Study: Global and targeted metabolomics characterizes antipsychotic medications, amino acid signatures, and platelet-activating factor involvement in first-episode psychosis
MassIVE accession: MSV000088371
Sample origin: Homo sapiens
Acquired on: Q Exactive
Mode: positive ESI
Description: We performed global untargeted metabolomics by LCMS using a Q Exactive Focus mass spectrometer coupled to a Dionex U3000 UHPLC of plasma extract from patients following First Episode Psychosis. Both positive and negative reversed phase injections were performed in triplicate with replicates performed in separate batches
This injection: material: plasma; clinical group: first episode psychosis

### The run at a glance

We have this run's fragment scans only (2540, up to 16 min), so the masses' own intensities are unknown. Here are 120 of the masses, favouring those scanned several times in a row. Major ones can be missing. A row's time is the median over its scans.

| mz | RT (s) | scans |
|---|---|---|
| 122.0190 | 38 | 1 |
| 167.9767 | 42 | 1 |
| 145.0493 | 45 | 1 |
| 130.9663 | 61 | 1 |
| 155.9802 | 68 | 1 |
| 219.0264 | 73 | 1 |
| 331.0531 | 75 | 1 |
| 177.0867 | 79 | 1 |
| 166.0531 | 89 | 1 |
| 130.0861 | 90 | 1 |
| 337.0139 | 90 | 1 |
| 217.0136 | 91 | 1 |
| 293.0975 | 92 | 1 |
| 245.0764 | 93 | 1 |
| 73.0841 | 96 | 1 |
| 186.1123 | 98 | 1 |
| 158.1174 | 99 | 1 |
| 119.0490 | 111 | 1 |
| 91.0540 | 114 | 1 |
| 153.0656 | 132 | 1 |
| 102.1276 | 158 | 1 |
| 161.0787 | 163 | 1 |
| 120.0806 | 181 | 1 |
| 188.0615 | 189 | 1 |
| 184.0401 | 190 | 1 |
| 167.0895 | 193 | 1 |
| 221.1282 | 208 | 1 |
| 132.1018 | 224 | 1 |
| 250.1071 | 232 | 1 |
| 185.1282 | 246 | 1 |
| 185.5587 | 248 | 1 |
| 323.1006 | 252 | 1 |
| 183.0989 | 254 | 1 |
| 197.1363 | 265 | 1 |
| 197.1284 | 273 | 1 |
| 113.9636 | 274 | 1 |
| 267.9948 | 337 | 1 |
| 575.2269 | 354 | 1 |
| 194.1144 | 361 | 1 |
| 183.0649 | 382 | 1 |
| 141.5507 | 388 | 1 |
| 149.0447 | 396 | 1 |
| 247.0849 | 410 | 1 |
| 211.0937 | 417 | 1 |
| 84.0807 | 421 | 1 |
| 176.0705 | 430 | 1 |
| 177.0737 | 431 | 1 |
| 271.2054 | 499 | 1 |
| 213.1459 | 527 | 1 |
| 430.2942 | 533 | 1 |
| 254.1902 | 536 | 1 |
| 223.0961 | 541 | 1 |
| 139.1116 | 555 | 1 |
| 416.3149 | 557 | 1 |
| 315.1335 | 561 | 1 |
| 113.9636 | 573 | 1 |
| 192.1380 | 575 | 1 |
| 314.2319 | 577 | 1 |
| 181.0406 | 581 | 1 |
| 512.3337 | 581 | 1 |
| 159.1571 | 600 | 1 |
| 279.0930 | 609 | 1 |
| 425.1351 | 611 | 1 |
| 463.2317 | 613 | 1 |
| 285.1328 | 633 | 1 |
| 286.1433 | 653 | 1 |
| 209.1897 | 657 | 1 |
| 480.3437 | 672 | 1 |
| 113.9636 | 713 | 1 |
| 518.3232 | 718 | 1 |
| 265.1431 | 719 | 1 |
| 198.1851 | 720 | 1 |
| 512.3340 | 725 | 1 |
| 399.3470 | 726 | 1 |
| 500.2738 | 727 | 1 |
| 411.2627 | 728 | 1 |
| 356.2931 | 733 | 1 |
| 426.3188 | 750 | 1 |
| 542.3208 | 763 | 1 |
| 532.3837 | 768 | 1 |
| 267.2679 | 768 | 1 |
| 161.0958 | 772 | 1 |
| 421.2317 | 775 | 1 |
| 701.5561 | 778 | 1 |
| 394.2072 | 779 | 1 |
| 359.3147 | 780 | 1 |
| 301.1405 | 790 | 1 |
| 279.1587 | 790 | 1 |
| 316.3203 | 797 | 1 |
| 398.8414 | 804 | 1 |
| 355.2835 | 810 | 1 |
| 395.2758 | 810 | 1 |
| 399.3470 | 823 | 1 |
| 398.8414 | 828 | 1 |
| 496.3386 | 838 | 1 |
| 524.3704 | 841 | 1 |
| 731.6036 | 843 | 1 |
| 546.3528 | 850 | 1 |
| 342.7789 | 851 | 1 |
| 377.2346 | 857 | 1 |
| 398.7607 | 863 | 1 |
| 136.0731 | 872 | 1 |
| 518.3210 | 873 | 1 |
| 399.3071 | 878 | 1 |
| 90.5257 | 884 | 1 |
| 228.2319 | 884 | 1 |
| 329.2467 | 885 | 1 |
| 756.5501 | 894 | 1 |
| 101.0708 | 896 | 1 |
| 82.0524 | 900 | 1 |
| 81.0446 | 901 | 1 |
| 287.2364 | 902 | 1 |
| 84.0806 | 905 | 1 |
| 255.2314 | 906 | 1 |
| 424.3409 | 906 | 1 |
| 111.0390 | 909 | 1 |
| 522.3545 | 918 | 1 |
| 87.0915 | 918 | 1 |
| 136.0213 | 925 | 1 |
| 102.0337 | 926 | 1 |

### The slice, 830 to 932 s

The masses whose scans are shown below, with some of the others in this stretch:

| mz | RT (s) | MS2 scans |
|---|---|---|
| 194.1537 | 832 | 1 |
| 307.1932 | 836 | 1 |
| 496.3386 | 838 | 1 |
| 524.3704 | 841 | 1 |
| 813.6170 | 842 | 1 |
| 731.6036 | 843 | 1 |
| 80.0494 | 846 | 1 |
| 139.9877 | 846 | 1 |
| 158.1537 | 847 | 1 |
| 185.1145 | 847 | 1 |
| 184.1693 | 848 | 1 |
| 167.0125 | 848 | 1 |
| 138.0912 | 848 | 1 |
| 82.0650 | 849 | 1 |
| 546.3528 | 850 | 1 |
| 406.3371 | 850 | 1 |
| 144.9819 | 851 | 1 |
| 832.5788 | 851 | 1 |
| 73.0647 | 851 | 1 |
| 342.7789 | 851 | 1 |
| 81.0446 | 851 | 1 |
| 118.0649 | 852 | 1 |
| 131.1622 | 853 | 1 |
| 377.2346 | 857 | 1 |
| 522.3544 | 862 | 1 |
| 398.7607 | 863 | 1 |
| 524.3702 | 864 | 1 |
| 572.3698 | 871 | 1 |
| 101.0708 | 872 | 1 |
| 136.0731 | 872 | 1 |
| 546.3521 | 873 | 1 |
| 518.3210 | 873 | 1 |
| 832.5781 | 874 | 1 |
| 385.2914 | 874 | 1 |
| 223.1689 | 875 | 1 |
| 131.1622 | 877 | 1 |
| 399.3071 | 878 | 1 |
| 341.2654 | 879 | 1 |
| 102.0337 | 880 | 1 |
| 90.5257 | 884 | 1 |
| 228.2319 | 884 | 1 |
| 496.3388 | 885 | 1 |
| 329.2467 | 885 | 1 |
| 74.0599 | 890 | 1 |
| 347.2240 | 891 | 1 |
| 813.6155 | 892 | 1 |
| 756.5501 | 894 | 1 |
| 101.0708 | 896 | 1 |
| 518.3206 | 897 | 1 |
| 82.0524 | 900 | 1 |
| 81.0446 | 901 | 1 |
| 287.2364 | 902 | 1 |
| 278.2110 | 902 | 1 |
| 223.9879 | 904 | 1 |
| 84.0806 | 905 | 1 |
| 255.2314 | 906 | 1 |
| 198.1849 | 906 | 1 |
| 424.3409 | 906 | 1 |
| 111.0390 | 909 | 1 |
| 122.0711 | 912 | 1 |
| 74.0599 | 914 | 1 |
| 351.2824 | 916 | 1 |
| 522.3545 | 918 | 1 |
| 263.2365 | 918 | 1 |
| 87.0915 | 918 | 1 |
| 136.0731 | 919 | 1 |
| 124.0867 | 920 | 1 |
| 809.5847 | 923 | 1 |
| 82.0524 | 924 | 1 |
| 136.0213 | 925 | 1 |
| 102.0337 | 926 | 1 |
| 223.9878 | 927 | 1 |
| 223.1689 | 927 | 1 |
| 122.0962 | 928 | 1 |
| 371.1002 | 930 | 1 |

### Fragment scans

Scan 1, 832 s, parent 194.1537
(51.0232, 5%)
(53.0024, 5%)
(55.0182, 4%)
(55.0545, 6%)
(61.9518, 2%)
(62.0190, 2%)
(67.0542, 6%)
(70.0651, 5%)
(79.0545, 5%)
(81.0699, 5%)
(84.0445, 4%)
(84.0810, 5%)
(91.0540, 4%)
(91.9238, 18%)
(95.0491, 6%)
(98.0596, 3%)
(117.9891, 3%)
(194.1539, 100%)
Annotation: The ion is C12H20NO+.
Annotated peaks:
194.1539 = C12H20NO+ (precursor)
98.0596 = C5H8NO+
95.0491 = C6H7O+
91.0540 = C7H7+
84.0810 = C5H10N+
84.0445 = C4H6NO+
81.0699 = C6H9+
79.0545 = C6H7+
70.0651 = C4H8N+
67.0542 = C5H7+
55.0545 = C4H7+
55.0182 = C3H3O+
53.0024 = C3HO+
51.0232 = C4H3+
Possible structures for C12H19NO [M+H]+ (probability):
0.18 1-azatricyclo[7.3.1.05,13]tridecan-2-one, O=C1CCC2CCCC3CCCN1C32
0.82 none of these

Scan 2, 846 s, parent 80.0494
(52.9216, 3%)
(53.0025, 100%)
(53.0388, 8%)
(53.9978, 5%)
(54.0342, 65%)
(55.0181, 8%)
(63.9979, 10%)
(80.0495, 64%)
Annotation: The ion is C5H6N+.

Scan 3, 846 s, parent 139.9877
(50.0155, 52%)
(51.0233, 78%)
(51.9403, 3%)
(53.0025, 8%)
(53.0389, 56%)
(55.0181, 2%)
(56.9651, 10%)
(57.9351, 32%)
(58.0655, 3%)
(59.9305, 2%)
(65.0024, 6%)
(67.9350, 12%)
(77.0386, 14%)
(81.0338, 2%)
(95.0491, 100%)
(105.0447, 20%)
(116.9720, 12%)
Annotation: Not annotated.

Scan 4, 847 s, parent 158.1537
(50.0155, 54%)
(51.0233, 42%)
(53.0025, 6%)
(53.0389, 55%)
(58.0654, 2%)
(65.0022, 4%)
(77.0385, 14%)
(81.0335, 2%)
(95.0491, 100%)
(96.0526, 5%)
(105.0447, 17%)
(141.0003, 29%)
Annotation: No confident match or formula.

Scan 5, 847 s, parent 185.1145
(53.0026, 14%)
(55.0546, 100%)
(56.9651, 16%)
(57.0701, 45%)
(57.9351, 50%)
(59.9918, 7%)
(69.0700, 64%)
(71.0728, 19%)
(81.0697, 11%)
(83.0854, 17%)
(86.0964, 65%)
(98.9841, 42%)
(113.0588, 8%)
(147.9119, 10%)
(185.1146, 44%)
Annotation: Small ions: 57.0701 C4H9+.

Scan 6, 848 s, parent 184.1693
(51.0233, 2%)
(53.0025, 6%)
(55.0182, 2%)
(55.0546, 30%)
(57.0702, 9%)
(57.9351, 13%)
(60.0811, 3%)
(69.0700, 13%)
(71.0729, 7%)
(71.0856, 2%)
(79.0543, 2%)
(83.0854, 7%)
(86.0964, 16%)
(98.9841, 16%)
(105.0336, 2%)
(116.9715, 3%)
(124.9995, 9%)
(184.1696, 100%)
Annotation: Ion formula probably C11H22NO+.
Annotated peaks:
184.1696 = C11H22NO+ (precursor)
86.0964 = C5H12N+
83.0854 = C6H11+
79.0543 = C6H7+
71.0856 = C5H11+
69.0700 = C5H9+
60.0811 = C3H10N+
57.0702 = C4H9+
55.0546 = C4H7+
55.0182 = C3H3O+
53.0025 = C3HO+
51.0233 = C4H3+

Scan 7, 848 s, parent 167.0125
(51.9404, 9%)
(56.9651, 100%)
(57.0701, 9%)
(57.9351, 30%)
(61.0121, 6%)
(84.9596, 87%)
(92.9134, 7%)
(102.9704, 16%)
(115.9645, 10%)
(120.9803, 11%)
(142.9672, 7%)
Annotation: Likely inorganic or metal-containing ion.

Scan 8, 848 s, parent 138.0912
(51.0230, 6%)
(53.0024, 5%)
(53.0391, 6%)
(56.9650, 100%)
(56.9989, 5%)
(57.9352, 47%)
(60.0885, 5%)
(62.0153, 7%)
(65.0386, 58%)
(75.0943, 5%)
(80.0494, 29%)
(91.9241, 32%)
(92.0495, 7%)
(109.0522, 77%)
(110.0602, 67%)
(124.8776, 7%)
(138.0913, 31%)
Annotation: The ion is C8H12NO+.
Annotated peaks:
138.0913 = C8H12NO+ (precursor)
110.0602 = C6H8NO+
109.0522 = C6H7NO+•
92.0495 = C6H6N+
80.0494 = C5H6N+
65.0386 = C5H5+
53.0391 = C4H5+
53.0024 = C3HO+
51.0230 = C4H3+

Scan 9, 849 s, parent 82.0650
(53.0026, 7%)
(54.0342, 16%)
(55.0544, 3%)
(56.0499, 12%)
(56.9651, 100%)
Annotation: The ion is C5H8N+. Much of the strong signal is not assigned to this ion.

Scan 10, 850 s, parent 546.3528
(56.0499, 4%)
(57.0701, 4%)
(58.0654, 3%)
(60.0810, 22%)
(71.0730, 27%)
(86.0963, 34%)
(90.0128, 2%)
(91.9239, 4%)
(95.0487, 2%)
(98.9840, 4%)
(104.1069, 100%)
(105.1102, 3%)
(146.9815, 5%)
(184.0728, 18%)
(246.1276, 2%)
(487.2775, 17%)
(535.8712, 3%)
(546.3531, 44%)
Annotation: Ion C26H54NNaO7P+, likely [M+Na]+ of C26H54NO7P; structure open. Likely class: Glycerophospholipids.
Annotated peaks:
546.3531 = C26H54NNaO7P+ (precursor)
487.2775 = C23H45NaO7P+
146.9815 = C2H5NaO4P+
104.1069 = C5H14NO+
86.0963 = C5H12N+
60.0810 = C3H10N+
56.0499 = C3H6N+

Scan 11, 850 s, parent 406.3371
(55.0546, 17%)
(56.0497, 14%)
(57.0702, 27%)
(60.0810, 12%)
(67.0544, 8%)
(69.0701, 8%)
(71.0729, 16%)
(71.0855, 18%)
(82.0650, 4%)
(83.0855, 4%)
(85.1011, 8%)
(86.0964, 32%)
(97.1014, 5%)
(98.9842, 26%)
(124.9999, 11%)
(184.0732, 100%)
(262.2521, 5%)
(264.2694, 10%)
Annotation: Small ions: 86.0964 C5H12N+, 85.1011 C6H13+, 71.0855 C5H11+, 69.0701 C5H9+, 67.0544 C5H7+, 60.0810 C3H10N+, 57.0702 C4H9+, 56.0497 C3H6N+, 55.0546 C4H7+.

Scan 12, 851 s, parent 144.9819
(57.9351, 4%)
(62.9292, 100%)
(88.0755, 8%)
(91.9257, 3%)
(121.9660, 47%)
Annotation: Likely inorganic or metal-containing ion.

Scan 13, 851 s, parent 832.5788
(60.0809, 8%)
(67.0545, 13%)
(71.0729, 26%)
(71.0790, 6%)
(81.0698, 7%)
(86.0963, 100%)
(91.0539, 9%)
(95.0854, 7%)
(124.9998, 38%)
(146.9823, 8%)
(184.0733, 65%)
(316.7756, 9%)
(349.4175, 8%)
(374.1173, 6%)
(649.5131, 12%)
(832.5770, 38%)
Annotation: Probably PC 38:4, C46H84NO8P, as [M+Na]+. Another ion of the same compound would help confirm this.
Annotated peaks:
832.5770 = C46H84NNaO8P+ (precursor)
146.9823 = C2H5NaO4P+
95.0854 = C7H11+
91.0539 = C7H7+
86.0963 = C5H12N+
81.0698 = C6H9+
67.0545 = C5H7+
60.0809 = C3H10N+

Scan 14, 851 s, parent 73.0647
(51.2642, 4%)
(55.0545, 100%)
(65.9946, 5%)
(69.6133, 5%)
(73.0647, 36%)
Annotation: The ion is C4H9O+.
Annotated peaks:
73.0647 = C4H9O+ (precursor)
55.0545 = C4H7+
Possible structures for C4H8O [M+H]+ (probability):
0.14 2-methylpropanal, CC(C)C=O
0.08 Butanone, CCC(C)=O
0.04 Butanal, CCCC=O
0.74 none of these

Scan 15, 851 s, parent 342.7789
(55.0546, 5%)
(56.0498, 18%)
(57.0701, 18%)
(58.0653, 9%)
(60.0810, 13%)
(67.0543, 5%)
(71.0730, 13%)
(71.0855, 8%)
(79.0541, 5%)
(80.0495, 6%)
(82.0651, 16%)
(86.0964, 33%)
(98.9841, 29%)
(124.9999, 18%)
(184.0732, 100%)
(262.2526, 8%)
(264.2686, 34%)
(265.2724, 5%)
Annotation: Small ions: 86.0964 C5H12N+, 82.0651 C5H8N+, 80.0495 C5H6N+, 79.0541 C6H7+, 71.0855 C5H11+, 60.0810 C3H10N+, 58.0653 C3H8N+, 57.0701 C4H9+, 56.0498 C3H6N+, 55.0546 C4H7+.

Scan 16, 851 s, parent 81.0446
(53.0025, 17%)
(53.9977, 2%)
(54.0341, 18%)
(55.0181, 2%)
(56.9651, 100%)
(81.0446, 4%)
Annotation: Ion formula probably C4H5N2+. Much of the strong signal is not assigned to this ion.

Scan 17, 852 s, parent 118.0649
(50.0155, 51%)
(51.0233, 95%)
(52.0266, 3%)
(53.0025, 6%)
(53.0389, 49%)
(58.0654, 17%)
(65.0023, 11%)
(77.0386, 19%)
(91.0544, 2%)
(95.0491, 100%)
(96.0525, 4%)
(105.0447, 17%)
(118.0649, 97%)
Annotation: The ion is C8H8N+.
Annotated peaks:
118.0649 = C8H8N+ (precursor)
77.0386 = C6H5+
53.0389 = C4H5+
51.0233 = C4H3+
50.0155 = C4H2+•

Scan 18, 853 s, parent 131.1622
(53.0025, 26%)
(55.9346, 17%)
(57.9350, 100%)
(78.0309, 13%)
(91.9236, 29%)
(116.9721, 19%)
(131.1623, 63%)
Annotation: Likely inorganic or metal-containing ion. A better scan would help confirm this.

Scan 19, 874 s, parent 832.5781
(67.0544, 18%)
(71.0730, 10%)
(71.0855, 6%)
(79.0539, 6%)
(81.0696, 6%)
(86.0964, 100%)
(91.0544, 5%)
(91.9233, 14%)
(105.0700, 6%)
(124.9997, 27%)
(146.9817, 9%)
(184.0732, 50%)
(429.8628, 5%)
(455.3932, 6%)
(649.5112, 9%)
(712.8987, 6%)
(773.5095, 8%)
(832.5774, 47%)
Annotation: Probably PC 40:7, C48H82NO8P, as [M+H]+.
Annotated peaks:
832.5774 = C48H83NO8P+ (precursor)
773.5095 = C45H74O8P+
184.0732 = C5H15NO4P+
124.9997 = C2H6O4P+
105.0700 = C8H9+
91.0544 = C7H7+
86.0964 = C5H12N+
81.0696 = C6H9+
79.0539 = C6H7+
71.0855 = C5H11+
67.0544 = C5H7+

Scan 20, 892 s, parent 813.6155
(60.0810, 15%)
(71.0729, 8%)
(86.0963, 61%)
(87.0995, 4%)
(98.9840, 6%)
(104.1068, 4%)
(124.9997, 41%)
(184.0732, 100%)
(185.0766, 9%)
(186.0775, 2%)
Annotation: Small ions: 86.0963 C5H12N+, 60.0810 C3H10N+.

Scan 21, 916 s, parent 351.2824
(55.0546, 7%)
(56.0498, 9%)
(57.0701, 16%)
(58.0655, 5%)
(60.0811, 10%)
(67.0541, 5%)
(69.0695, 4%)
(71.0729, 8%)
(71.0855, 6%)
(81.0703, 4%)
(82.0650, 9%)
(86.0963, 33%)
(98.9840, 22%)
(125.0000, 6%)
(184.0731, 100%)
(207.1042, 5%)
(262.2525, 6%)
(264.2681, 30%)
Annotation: Small ions: 86.0963 C5H12N+, 82.0650 C5H8N+, 71.0855 C5H11+, 60.0811 C3H10N+, 58.0655 C3H8N+, 57.0701 C4H9+, 56.0498 C3H6N+, 55.0546 C4H7+.

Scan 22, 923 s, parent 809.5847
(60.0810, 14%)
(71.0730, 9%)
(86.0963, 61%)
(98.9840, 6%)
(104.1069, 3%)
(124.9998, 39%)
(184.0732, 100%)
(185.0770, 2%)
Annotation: Small ions: 86.0963 C5H12N+, 60.0810 C3H10N+.

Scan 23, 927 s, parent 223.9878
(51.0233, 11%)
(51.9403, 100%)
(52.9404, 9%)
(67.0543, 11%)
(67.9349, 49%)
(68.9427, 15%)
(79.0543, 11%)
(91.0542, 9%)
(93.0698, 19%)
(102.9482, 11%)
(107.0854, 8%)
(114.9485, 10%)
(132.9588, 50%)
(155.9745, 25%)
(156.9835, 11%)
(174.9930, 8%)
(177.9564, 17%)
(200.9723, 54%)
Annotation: Likely inorganic or metal-containing ion.

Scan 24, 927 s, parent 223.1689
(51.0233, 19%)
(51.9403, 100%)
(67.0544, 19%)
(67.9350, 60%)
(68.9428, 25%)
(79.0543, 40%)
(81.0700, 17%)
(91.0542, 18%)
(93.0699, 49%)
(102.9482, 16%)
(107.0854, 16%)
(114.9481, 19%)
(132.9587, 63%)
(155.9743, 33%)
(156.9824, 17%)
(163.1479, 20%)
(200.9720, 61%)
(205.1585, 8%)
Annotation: Ion C14H23O2+, likely [M+H]+ of C14H22O2; structure open. Much of the strong signal is not assigned to this ion.

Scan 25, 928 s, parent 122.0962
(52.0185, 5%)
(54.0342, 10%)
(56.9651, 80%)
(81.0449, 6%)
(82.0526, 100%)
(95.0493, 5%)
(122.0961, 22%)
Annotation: Ion C8H12N+, likely [M+H]+ of C8H11N; structure open. Much of the strong signal is not assigned to this ion.

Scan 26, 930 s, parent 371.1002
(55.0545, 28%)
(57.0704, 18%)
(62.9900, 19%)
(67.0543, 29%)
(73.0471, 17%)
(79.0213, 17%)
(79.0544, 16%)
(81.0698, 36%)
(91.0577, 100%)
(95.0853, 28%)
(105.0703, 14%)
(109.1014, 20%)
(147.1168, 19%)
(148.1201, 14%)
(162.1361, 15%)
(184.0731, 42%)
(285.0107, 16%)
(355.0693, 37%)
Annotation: Small ions: 147.1168 C11H15+, 109.1014 C8H13+, 105.0703 C8H9+, 95.0853 C7H11+, 81.0698 C6H9+, 79.0544 C6H7+, 67.0543 C5H7+, 57.0704 C4H9+, 55.0545 C4H7+.

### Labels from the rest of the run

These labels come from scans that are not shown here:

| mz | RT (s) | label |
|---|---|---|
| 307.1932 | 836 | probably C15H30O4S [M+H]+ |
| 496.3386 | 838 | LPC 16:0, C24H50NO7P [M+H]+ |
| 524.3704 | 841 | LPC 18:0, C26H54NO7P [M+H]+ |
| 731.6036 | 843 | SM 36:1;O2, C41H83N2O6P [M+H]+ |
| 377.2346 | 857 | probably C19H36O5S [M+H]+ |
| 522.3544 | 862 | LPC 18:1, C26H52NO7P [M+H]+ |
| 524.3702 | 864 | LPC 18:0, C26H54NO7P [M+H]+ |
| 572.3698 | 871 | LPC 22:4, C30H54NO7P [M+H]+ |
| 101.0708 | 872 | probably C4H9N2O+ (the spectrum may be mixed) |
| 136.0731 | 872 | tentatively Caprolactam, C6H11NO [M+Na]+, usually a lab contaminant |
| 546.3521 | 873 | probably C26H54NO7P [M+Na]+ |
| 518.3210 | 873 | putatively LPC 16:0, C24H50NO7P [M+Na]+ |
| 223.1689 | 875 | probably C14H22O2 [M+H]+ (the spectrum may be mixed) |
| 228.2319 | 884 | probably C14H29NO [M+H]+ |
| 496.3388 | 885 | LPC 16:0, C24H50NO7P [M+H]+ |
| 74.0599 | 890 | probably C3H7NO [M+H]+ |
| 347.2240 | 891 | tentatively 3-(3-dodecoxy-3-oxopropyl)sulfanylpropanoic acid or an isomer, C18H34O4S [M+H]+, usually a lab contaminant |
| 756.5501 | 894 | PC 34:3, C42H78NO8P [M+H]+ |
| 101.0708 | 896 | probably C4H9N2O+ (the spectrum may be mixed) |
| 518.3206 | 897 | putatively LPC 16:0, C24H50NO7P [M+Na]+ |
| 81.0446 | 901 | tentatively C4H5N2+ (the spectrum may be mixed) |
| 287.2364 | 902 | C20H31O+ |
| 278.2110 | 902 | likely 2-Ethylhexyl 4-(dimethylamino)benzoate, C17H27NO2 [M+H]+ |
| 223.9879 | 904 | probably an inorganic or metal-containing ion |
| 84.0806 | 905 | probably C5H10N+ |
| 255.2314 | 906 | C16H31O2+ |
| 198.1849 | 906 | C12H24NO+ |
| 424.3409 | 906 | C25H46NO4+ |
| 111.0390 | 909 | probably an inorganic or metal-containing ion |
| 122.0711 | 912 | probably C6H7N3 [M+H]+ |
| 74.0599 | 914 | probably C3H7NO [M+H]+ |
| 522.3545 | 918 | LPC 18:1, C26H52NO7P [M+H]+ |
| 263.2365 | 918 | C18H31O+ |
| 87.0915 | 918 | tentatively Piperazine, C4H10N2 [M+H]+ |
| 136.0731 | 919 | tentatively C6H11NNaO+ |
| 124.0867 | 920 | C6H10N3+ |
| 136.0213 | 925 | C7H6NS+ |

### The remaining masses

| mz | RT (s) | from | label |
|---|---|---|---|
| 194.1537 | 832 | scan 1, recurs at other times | C12H20NO+ (perhaps background, or a peak's tail) |
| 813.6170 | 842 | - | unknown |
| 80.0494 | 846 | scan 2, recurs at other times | probably C5H6N+ (perhaps background, or a peak's tail) |
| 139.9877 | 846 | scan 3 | unknown |
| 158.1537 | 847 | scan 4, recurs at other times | unknown (perhaps background, or a peak's tail) |
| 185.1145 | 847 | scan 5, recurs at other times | unknown (perhaps background, or a peak's tail) |
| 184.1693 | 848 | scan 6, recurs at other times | tentatively C11H22NO+ (perhaps background, or a peak's tail) |
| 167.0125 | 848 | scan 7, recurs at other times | probably an inorganic or metal-containing ion (perhaps background, or a peak's tail) |
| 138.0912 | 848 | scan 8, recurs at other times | C8H12NO+ (perhaps background, or a peak's tail) |
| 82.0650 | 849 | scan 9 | probably C5H8N+ (the spectrum may be mixed) |
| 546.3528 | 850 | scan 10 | probably C26H54NO7P [M+Na]+ |
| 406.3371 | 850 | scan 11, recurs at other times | unknown (perhaps background, or a peak's tail) |
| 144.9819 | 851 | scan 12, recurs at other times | probably an inorganic or metal-containing ion (perhaps background, or a peak's tail) |
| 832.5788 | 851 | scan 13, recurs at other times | likely PC 38:4, C46H84NO8P [M+Na]+ (perhaps background, or a peak's tail) |
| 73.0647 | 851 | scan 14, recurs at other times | C4H9O+ (perhaps background, or a peak's tail) |
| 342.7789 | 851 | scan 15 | unknown |
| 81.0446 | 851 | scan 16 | tentatively C4H5N2+ (the spectrum may be mixed) |
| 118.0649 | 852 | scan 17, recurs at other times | C8H8N+ (perhaps background, or a peak's tail) |
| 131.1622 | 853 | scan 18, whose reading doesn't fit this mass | unknown |
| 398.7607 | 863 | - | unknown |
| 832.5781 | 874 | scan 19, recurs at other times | likely PC 40:7, C48H82NO8P [M+H]+ (perhaps background, or a peak's tail) |
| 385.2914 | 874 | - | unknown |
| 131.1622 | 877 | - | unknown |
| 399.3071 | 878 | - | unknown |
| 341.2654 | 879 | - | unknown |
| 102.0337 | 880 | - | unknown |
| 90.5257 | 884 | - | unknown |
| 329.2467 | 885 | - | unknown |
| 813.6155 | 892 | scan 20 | unknown |
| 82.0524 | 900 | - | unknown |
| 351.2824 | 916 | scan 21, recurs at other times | unknown (perhaps background, or a peak's tail) |
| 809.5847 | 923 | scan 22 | unknown |
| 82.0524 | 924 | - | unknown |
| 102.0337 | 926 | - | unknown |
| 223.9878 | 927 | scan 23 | probably an inorganic or metal-containing ion |
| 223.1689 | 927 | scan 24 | probably C14H22O2 [M+H]+ (the spectrum may be mixed) |
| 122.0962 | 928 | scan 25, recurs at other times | probably C8H11N [M+H]+ (the spectrum may be mixed) (perhaps background, or a peak's tail) |
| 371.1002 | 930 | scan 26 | unknown |